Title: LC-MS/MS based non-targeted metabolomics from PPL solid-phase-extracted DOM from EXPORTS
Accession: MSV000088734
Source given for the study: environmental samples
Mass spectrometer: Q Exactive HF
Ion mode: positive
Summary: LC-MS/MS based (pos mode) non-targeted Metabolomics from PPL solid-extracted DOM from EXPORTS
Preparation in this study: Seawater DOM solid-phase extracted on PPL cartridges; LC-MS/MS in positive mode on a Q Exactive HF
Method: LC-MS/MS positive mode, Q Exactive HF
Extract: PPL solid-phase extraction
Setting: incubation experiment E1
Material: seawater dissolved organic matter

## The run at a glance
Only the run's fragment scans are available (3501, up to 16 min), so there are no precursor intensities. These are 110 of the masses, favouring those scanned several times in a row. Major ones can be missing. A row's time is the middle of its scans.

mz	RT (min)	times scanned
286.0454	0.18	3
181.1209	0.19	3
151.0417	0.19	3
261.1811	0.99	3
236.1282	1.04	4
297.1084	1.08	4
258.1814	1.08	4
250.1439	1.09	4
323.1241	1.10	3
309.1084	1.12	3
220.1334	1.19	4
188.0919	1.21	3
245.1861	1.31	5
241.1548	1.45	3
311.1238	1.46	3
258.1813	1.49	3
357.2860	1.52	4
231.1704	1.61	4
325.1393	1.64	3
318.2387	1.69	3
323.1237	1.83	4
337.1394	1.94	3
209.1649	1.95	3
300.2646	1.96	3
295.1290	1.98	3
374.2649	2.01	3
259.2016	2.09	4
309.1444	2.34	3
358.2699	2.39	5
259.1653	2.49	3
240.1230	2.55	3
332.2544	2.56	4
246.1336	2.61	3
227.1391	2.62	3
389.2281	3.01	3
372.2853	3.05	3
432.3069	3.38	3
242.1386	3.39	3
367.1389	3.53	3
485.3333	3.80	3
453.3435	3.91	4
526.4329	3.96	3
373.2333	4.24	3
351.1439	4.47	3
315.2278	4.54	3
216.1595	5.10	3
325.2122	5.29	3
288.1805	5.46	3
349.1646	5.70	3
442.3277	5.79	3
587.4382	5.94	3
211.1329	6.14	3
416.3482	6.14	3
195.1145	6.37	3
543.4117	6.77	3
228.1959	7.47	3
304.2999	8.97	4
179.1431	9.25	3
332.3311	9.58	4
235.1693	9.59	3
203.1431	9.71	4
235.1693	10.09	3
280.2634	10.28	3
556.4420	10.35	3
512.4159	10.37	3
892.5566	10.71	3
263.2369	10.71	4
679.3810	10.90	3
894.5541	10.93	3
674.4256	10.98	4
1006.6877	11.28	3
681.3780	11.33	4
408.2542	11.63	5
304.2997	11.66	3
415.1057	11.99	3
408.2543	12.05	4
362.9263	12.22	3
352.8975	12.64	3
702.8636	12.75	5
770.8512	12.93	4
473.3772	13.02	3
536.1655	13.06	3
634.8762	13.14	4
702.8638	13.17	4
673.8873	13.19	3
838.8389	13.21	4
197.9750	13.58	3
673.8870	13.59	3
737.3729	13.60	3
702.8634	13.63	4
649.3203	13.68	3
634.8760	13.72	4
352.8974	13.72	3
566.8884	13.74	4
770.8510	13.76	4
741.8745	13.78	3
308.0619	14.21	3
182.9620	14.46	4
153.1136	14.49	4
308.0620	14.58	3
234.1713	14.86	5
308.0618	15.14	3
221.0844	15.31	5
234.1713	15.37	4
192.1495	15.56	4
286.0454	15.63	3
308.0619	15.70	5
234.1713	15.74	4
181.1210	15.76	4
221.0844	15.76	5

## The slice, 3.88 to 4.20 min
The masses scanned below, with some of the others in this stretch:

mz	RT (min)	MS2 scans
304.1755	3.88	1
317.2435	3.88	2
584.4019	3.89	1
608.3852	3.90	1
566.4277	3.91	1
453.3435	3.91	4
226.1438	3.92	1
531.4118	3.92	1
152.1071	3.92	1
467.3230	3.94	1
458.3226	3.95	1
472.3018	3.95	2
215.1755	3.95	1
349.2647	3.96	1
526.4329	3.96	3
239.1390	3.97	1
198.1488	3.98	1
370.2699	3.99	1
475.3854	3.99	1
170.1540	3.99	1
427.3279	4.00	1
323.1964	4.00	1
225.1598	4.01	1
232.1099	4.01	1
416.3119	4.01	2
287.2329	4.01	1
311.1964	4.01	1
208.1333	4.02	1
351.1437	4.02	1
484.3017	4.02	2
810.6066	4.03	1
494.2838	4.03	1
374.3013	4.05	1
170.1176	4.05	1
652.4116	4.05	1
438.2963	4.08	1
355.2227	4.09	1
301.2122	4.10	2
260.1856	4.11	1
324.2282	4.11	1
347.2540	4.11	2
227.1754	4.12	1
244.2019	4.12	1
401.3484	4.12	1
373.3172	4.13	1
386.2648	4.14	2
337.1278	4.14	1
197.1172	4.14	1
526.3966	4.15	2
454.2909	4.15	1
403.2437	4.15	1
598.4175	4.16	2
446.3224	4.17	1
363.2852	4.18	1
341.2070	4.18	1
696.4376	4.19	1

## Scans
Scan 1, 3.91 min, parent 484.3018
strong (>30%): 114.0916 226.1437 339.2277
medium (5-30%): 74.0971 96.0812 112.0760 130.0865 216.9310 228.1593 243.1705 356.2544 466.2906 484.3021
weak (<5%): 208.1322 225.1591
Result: Tentative composition C24H42N3O7+. Confidence 0.55.
Peaks: 74.0971 C4H12N+; 96.0812 C6H10N+; 112.0760 C6H10NO+; 114.0916 C6H12NO+; 130.0865 C6H12NO2+; 226.1437 C12H20NO3+; 228.1593 C12H22NO3+; 243.1705 C12H23N2O3+; 356.2544 C18H34N3O4+; 484.3021 C24H42N3O7+ (precursor)

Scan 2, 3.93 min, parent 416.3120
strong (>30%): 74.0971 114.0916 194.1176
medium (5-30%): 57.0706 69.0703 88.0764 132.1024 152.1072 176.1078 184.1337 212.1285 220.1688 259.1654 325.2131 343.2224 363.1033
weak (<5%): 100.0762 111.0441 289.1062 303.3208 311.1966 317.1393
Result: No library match. Ranked ion formulas (unconfirmed): C21H42N3O5+, score 0.36. Low-mass fragments fit 152.1072 C9H14NO+, 132.1024 C6H14NO2+, 114.0916 C6H12NO+, 88.0764 C4H10NO+, 74.0971 C4H12N+, 69.0703 C5H9+.

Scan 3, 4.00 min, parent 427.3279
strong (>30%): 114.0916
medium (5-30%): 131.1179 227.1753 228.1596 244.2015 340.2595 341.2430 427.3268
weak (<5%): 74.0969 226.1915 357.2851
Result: Likely formula C22H42N4O4 ([M+H]+, ion C22H43N4O4+). Confidence 0.82.
Possible structures for C22H42N4O4 [M+H]+ (probability): CCCC(=O)NCCCCCC(=O)NCCCCCC(=O)NCCCCCC(N)=O (in silico), p=0.16; not listed, p=0.84
Peaks: 74.0969 C4H12N+; 114.0916 C6H12NO+; 131.1179 C6H15N2O+; 226.1915 C12H24N3O+; 227.1753 C12H23N2O2+; 228.1596 C12H22NO3+; 340.2595 C18H34N3O3+ (C4H9NO lost); 427.3268 C22H43N4O4+ (precursor)

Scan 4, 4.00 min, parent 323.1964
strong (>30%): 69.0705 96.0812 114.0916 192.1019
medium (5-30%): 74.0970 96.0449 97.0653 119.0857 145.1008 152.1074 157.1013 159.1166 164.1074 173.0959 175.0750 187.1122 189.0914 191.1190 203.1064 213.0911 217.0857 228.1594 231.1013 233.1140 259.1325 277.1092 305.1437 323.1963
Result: Likely formula C17H26N2O4 ([M+H]+, ion C17H27N2O4+). Confidence 0.83.
Peaks: 69.0705 C5H9+; 74.0970 C4H12N+; 96.0449 C5H6NO+; 96.0812 C6H10N+; 97.0653 C6H9O+; 114.0916 C6H12NO+; 119.0857 C9H11+; 145.1008 C11H13+; 152.1074 C9H14NO+; 157.1013 C12H13+; 159.1166 C12H15+; 164.1074 C10H14NO+; 173.0959 C12H13O+; 175.0750 C11H11O2+; 187.1122 C13H15O+; 189.0914 C12H13O2+; 191.1190 C11H15N2O+; 192.1019 C11H14NO2+; 203.1064 C13H15O2+; 213.0911 C14H13O2+; 228.1594 C12H22NO3+ (C5H5NO lost); 231.1013 C14H15O3+; 323.1963 C17H27N2O4+ (precursor)

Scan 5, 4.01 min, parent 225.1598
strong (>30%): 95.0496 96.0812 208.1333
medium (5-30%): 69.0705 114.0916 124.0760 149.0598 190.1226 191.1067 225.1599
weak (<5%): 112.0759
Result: Composition C12H21N2O2+; not identified further. Confidence 0.99.
Peaks: 69.0705 C5H9+; 95.0496 C6H7O+; 96.0812 C6H10N+; 112.0759 C6H10NO+; 114.0916 C6H12NO+; 124.0760 C7H10NO+; 190.1226 C12H16NO+ (H2O + NH3 lost); 208.1333 C12H18NO2+ (NH3 lost); 225.1599 C12H21N2O2+ (precursor)

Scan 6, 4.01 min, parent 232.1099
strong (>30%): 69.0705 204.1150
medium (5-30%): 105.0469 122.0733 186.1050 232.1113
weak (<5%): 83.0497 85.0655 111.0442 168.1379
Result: Composition C11H19ClNO2+; not identified further. Confidence 0.99.
Peaks: 69.0705 C5H9+; 83.0497 C5H7O+; 85.0655 C5H9O+; 105.0469 C5H10Cl+; 111.0442 C6H7O2+; 122.0733 C5H13ClN+; 168.1379 C10H18NO+ (CHClO lost); 186.1050 C10H17ClN+ (CH2O2 lost); 204.1150 C10H19ClNO+ (CO lost); 232.1113 C11H19ClNO2+ (precursor)

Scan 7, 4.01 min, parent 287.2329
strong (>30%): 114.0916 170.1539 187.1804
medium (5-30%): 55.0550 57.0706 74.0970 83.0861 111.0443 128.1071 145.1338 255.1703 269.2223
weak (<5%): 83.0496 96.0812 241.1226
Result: Composition C15H31N2O3+; not identified further. Confidence 0.99.
Peaks: 55.0550 C4H7+; 57.0706 C4H9+; 74.0970 C4H12N+; 83.0496 C5H7O+; 83.0861 C6H11+; 96.0812 C6H10N+; 111.0443 C6H7O2+; 114.0916 C6H12NO+; 128.1071 C7H14NO+; 145.1338 C7H17N2O+; 170.1539 C10H20NO+; 187.1804 C10H23N2O+; 269.2223 C15H29N2O2+ (H2O lost)

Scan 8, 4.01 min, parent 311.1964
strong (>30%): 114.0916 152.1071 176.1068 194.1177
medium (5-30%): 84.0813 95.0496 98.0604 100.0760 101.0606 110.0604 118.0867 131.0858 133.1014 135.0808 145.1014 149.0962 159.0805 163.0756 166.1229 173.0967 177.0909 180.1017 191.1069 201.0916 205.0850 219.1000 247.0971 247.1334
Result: Tentative composition C16H27N2O4+. Confidence 0.52.
Peaks: 84.0813 C5H10N+; 95.0496 C6H7O+; 98.0604 C5H8NO+; 100.0760 C5H10NO+; 101.0606 C5H9O2+; 110.0604 C6H8NO+; 114.0916 C6H12NO+; 118.0867 C5H12NO2+; 131.0858 C10H11+; 133.1014 C10H13+; 135.0808 C9H11O+; 145.1014 C11H13+; 149.0962 C10H13O+; 152.1071 C9H14NO+; 159.0805 C11H11O+; 163.0756 C10H11O2+; 166.1229 C10H16NO+; 176.1068 C11H14NO+; 177.0909 C11H13O2+; 180.1017 C10H14NO2+; 191.1069 C12H15O2+; 194.1177 C11H16NO2+; 201.0916 C13H13O2+; 247.1334 C15H19O3+

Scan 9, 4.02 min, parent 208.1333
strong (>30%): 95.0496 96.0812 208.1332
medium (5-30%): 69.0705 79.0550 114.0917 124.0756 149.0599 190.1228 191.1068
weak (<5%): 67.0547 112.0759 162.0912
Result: Composition C12H18NO2+; not identified further. Confidence 0.99.
Peaks: 67.0547 C5H7+; 69.0705 C5H9+; 79.0550 C6H7+; 95.0496 C6H7O+; 96.0812 C6H10N+; 112.0759 C6H10NO+ (C6H8O lost); 114.0917 C6H12NO+ (C6H6O lost); 124.0756 C7H10NO+ (C5H8O lost); 149.0599 C9H9O2+ (C3H9N lost); 162.0912 C10H12NO+ (C2H6O lost); 190.1228 C12H16NO+ (H2O lost); 191.1068 C12H15O2+ (NH3 lost); 208.1332 C12H18NO2+ (precursor)

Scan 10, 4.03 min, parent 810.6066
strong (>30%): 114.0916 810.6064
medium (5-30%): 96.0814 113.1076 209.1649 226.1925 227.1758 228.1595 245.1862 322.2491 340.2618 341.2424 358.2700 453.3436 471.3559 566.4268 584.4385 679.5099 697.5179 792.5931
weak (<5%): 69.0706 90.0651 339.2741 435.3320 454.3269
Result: Likely formula C42H79N7O8 ([M+H]+, ion C42H80N7O8+). Confidence 0.75.
Possible structures for C42H79N7O8 [M+H]+ (probability): NCCCCCC(=O)NCCCCCC(=O)NCCCCCC(=O)NCCCCCC(=O)NCCCCCC(=O)NCCCCCC(=O)NCCCCCC(=O)O (in silico), p=0.17; not listed, p=0.83
Peaks: 69.0706 C5H9+; 96.0814 C6H10N+; 113.1076 C6H13N2+; 114.0916 C6H12NO+; 209.1649 C12H21N2O+; 226.1925 C12H24N3O+; 227.1758 C12H23N2O2+; 228.1595 C12H22NO3+; 245.1862 C12H25N2O3+; 322.2491 C18H32N3O2+; 341.2424 C16H31N5O3+•; 435.3320 C23H47O7+; 471.3559 C24H47N4O5+; 584.4385 C30H58N5O6+; 810.6064 C42H80N7O8+ (precursor)

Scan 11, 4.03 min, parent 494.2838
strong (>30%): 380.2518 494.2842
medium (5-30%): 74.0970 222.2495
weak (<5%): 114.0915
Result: Likely formula C23H41N3O7 ([M+Na]+, ion C23H41N3NaO7+). Another ion of the same compound would help confirm this. Confidence 0.86.
Peaks: 74.0970 C4H12N+; 114.0915 C6H12NO+; 494.2842 C23H41N3NaO7+ (precursor)

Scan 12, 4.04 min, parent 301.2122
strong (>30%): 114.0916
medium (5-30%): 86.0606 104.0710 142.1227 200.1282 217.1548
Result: Composition C15H29N2O4+; not identified further. Confidence 1.00.
Peaks: 86.0606 C4H8NO+; 104.0710 C4H10NO2+; 114.0916 C6H12NO+; 142.1227 C8H16NO+; 200.1282 C10H18NO3+; 217.1548 C10H21N2O3+ (C5H8O lost)

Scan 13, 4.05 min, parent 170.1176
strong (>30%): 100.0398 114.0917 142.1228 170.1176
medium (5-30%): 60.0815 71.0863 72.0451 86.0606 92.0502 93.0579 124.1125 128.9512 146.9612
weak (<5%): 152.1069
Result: Tentative composition C9H16NO2+. A better scan would help confirm this. Confidence 0.82.
Peaks: 60.0815 C3H10N+; 71.0863 C5H11+ (C4H5NO2 lost); 72.0451 C3H6NO+ (C6H10O lost); 86.0606 C4H8NO+ (C5H8O lost); 92.0502 C6H6N+; 100.0398 C4H6NO2+ (C5H10 lost); 114.0917 C6H12NO+ (C3H4O lost); 124.1125 C8H14N+ (CH2O2 lost); 142.1228 C8H16NO+ (CO lost); 152.1069 C9H14NO+ (H2O lost); 170.1176 C9H16NO2+ (precursor)

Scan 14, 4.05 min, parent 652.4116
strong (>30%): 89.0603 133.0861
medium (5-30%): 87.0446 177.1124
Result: [M+NH4]+ of C28H58O15. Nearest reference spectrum HO-PEG14-OH, C(COCCOCCO)OCCOCCOCCOCCOCCOCCOCCOCCOCCOCCOCCO; the fit is partial, so an isomer is as likely.
Peaks: 87.0446 C4H7O2+; 89.0603 C4H9O2+; 133.0861 C6H13O3+; 177.1124 C8H17O4+

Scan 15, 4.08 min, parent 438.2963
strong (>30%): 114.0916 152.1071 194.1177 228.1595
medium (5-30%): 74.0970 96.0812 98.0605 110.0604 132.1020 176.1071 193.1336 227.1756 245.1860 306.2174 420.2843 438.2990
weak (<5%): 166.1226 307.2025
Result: Likely formula C23H39N3O5 ([M+H]+, ion C23H40N3O5+). Confidence 0.86.
Peaks: 74.0970 C4H12N+; 96.0812 C6H10N+; 98.0605 C5H8NO+; 110.0604 C6H8NO+; 114.0916 C6H12NO+; 132.1020 C6H14NO2+; 152.1071 C9H14NO+; 166.1226 C10H16NO+; 176.1071 C11H14NO+; 193.1336 C11H17N2O+; 194.1177 C11H16NO2+; 227.1756 C12H23N2O2+; 228.1595 C12H22NO3+; 245.1860 C12H25N2O3+; 306.2174 C17H28N3O2+; 307.2025 C17H27N2O3+; 438.2990 C23H40N3O5+ (precursor)

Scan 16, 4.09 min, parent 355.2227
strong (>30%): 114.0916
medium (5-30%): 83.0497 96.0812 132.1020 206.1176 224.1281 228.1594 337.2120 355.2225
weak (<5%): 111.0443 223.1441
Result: Composition C18H31N2O5+; not identified further. Confidence 0.99. Likely class: Fatty Acyls.
Peaks: 83.0497 C5H7O+; 96.0812 C6H10N+; 111.0443 C6H7O2+; 114.0916 C6H12NO+; 132.1020 C6H14NO2+; 206.1176 C12H16NO2+; 223.1441 C12H19N2O2+; 224.1281 C12H18NO3+; 228.1594 C12H22NO3+; 355.2225 C18H31N2O5+ (precursor)

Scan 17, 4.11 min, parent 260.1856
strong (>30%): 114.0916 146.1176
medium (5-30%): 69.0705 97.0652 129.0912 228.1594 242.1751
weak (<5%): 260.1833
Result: Composition C13H26NO4+; not identified further. Confidence 1.00. Likely class: Fatty Acyls.
Peaks: 69.0705 C5H9+; 97.0652 C6H9O+; 114.0916 C6H12NO+; 129.0912 C7H13O2+; 146.1176 C7H16NO2+; 228.1594 C12H22NO3+ (CH4O lost); 242.1751 C13H24NO3+ (H2O lost); 260.1833 C13H26NO4+ (precursor)

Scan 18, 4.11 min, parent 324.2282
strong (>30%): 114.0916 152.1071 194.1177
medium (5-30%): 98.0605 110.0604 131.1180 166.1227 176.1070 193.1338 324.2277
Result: Likely formula C17H29N3O3 ([M+H]+, ion C17H30N3O3+). Confidence 0.86.
Peaks: 98.0605 C5H8NO+; 110.0604 C6H8NO+; 114.0916 C6H12NO+; 131.1180 C6H15N2O+; 152.1071 C9H14NO+; 166.1227 C10H16NO+; 176.1070 C11H14NO+; 193.1338 C11H17N2O+; 194.1177 C11H16NO2+; 324.2277 C17H30N3O3+ (precursor)

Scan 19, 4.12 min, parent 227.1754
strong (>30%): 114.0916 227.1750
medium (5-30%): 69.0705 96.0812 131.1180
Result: Composition C12H23N2O2+; not identified further. Confidence 0.98.
Peaks: 69.0705 C5H9+; 96.0812 C6H10N+; 114.0916 C6H12NO+; 131.1180 C6H15N2O+ (C6H8O lost); 227.1750 C12H23N2O2+ (precursor)

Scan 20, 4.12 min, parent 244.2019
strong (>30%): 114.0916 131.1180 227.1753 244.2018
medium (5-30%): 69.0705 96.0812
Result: Composition C12H26N3O2+; not identified further. Confidence 1.00.
Peaks: 69.0705 C5H9+; 96.0812 C6H10N+; 114.0916 C6H12NO+; 131.1180 C6H15N2O+; 227.1753 C12H23N2O2+ (NH3 lost); 244.2018 C12H26N3O2+ (precursor)

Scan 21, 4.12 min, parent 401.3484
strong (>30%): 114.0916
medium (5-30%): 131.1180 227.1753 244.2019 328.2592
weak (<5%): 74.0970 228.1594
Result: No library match. Ranked ion formulas (unconfirmed): C21H45N4O3+, score 0.15. Low-mass fragments fit 131.1180 C6H15N2O+, 114.0916 C6H12NO+.

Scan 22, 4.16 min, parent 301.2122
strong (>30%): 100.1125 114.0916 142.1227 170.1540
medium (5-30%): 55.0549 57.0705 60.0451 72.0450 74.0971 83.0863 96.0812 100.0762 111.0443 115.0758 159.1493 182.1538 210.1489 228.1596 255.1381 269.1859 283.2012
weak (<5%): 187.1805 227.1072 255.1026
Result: Likely formula C15H28N2O4 ([M+H]+, ion C15H29N2O4+). Confidence 0.80.
Possible structures for C15H28N2O4 [M+H]+ (probability): CC(=O)NCCCCCCNC(=O)CCCCCC(=O)O (in silico), p=0.13; not listed, p=0.87
Peaks: 55.0549 C4H7+; 57.0705 C4H9+; 60.0451 C2H6NO+; 72.0450 C3H6NO+; 74.0971 C4H12N+; 83.0863 C6H11+; 96.0812 C6H10N+; 100.0762 C5H10NO+; 100.1125 C6H14N+; 111.0443 C6H7O2+; 114.0916 C6H12NO+; 115.0758 C6H11O2+; 142.1227 C8H16NO+; 159.1493 C8H19N2O+; 170.1540 C10H20NO+; 182.1538 C11H20NO+; 187.1805 C10H23N2O+; 210.1489 C12H20NO2+ (C3H9NO2 lost); 228.1596 C12H22NO3+ (C3H7NO lost); 269.1859 C14H25N2O3+ (CH4O lost)

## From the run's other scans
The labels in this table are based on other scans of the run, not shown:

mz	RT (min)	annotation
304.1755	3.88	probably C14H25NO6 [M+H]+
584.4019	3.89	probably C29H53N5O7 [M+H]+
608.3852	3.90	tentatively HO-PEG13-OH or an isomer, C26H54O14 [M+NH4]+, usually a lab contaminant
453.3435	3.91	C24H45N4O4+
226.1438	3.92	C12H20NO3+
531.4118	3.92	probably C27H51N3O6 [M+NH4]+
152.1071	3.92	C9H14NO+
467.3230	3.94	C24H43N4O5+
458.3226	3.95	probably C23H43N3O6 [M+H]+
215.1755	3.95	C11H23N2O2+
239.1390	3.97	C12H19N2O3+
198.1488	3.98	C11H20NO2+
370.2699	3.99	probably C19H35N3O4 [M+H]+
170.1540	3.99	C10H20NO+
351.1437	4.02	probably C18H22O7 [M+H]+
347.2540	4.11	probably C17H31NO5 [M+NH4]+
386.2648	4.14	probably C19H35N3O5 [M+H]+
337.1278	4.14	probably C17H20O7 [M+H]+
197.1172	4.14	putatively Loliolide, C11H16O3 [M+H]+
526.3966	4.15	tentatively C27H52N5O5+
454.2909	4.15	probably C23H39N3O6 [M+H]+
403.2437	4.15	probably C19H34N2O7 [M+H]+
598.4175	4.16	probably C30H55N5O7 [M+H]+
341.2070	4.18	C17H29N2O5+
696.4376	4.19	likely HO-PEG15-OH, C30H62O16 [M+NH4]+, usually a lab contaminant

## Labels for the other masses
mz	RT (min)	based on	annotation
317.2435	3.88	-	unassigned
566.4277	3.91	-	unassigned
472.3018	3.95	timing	probably [M+H]+ of the molecule that gives 494.2838 (C23H41N3O7)
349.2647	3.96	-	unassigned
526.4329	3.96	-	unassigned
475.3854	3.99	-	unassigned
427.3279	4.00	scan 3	probably C22H42N4O4 [M+H]+
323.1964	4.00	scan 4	probably C17H26N2O4 [M+H]+
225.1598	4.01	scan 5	C12H21N2O2+
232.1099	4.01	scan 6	C11H19ClNO2+
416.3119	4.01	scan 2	unassigned
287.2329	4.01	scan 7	C15H31N2O3+
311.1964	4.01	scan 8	tentatively C16H27N2O4+
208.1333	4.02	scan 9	C12H18NO2+
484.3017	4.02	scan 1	tentatively C24H42N3O7+
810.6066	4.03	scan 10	probably C42H79N7O8 [M+H]+
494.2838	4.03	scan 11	probably C23H41N3O7 [M+Na]+
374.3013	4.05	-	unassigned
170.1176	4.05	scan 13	tentatively C9H16NO2+
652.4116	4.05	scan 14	tentatively HO-PEG14-OH or an isomer, C28H58O15 [M+NH4]+, usually a lab contaminant
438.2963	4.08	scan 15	probably C23H39N3O5 [M+H]+
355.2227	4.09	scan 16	C18H31N2O5+
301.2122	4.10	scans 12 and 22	probably C15H28N2O4 [M+H]+
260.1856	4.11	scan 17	C13H26NO4+
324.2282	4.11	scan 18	probably C17H29N3O3 [M+H]+
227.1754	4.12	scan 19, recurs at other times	C12H23N2O2+ (perhaps background, or a peak's tail)
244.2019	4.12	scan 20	C12H26N3O2+
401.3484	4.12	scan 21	unassigned
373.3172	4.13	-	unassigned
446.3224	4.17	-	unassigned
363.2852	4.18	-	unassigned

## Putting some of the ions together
- At 4.03 min, 2 masses probably come from one molecule, C23H41N3O7: 494.2838 [M+Na]+ and 472.3018 [M+H]+.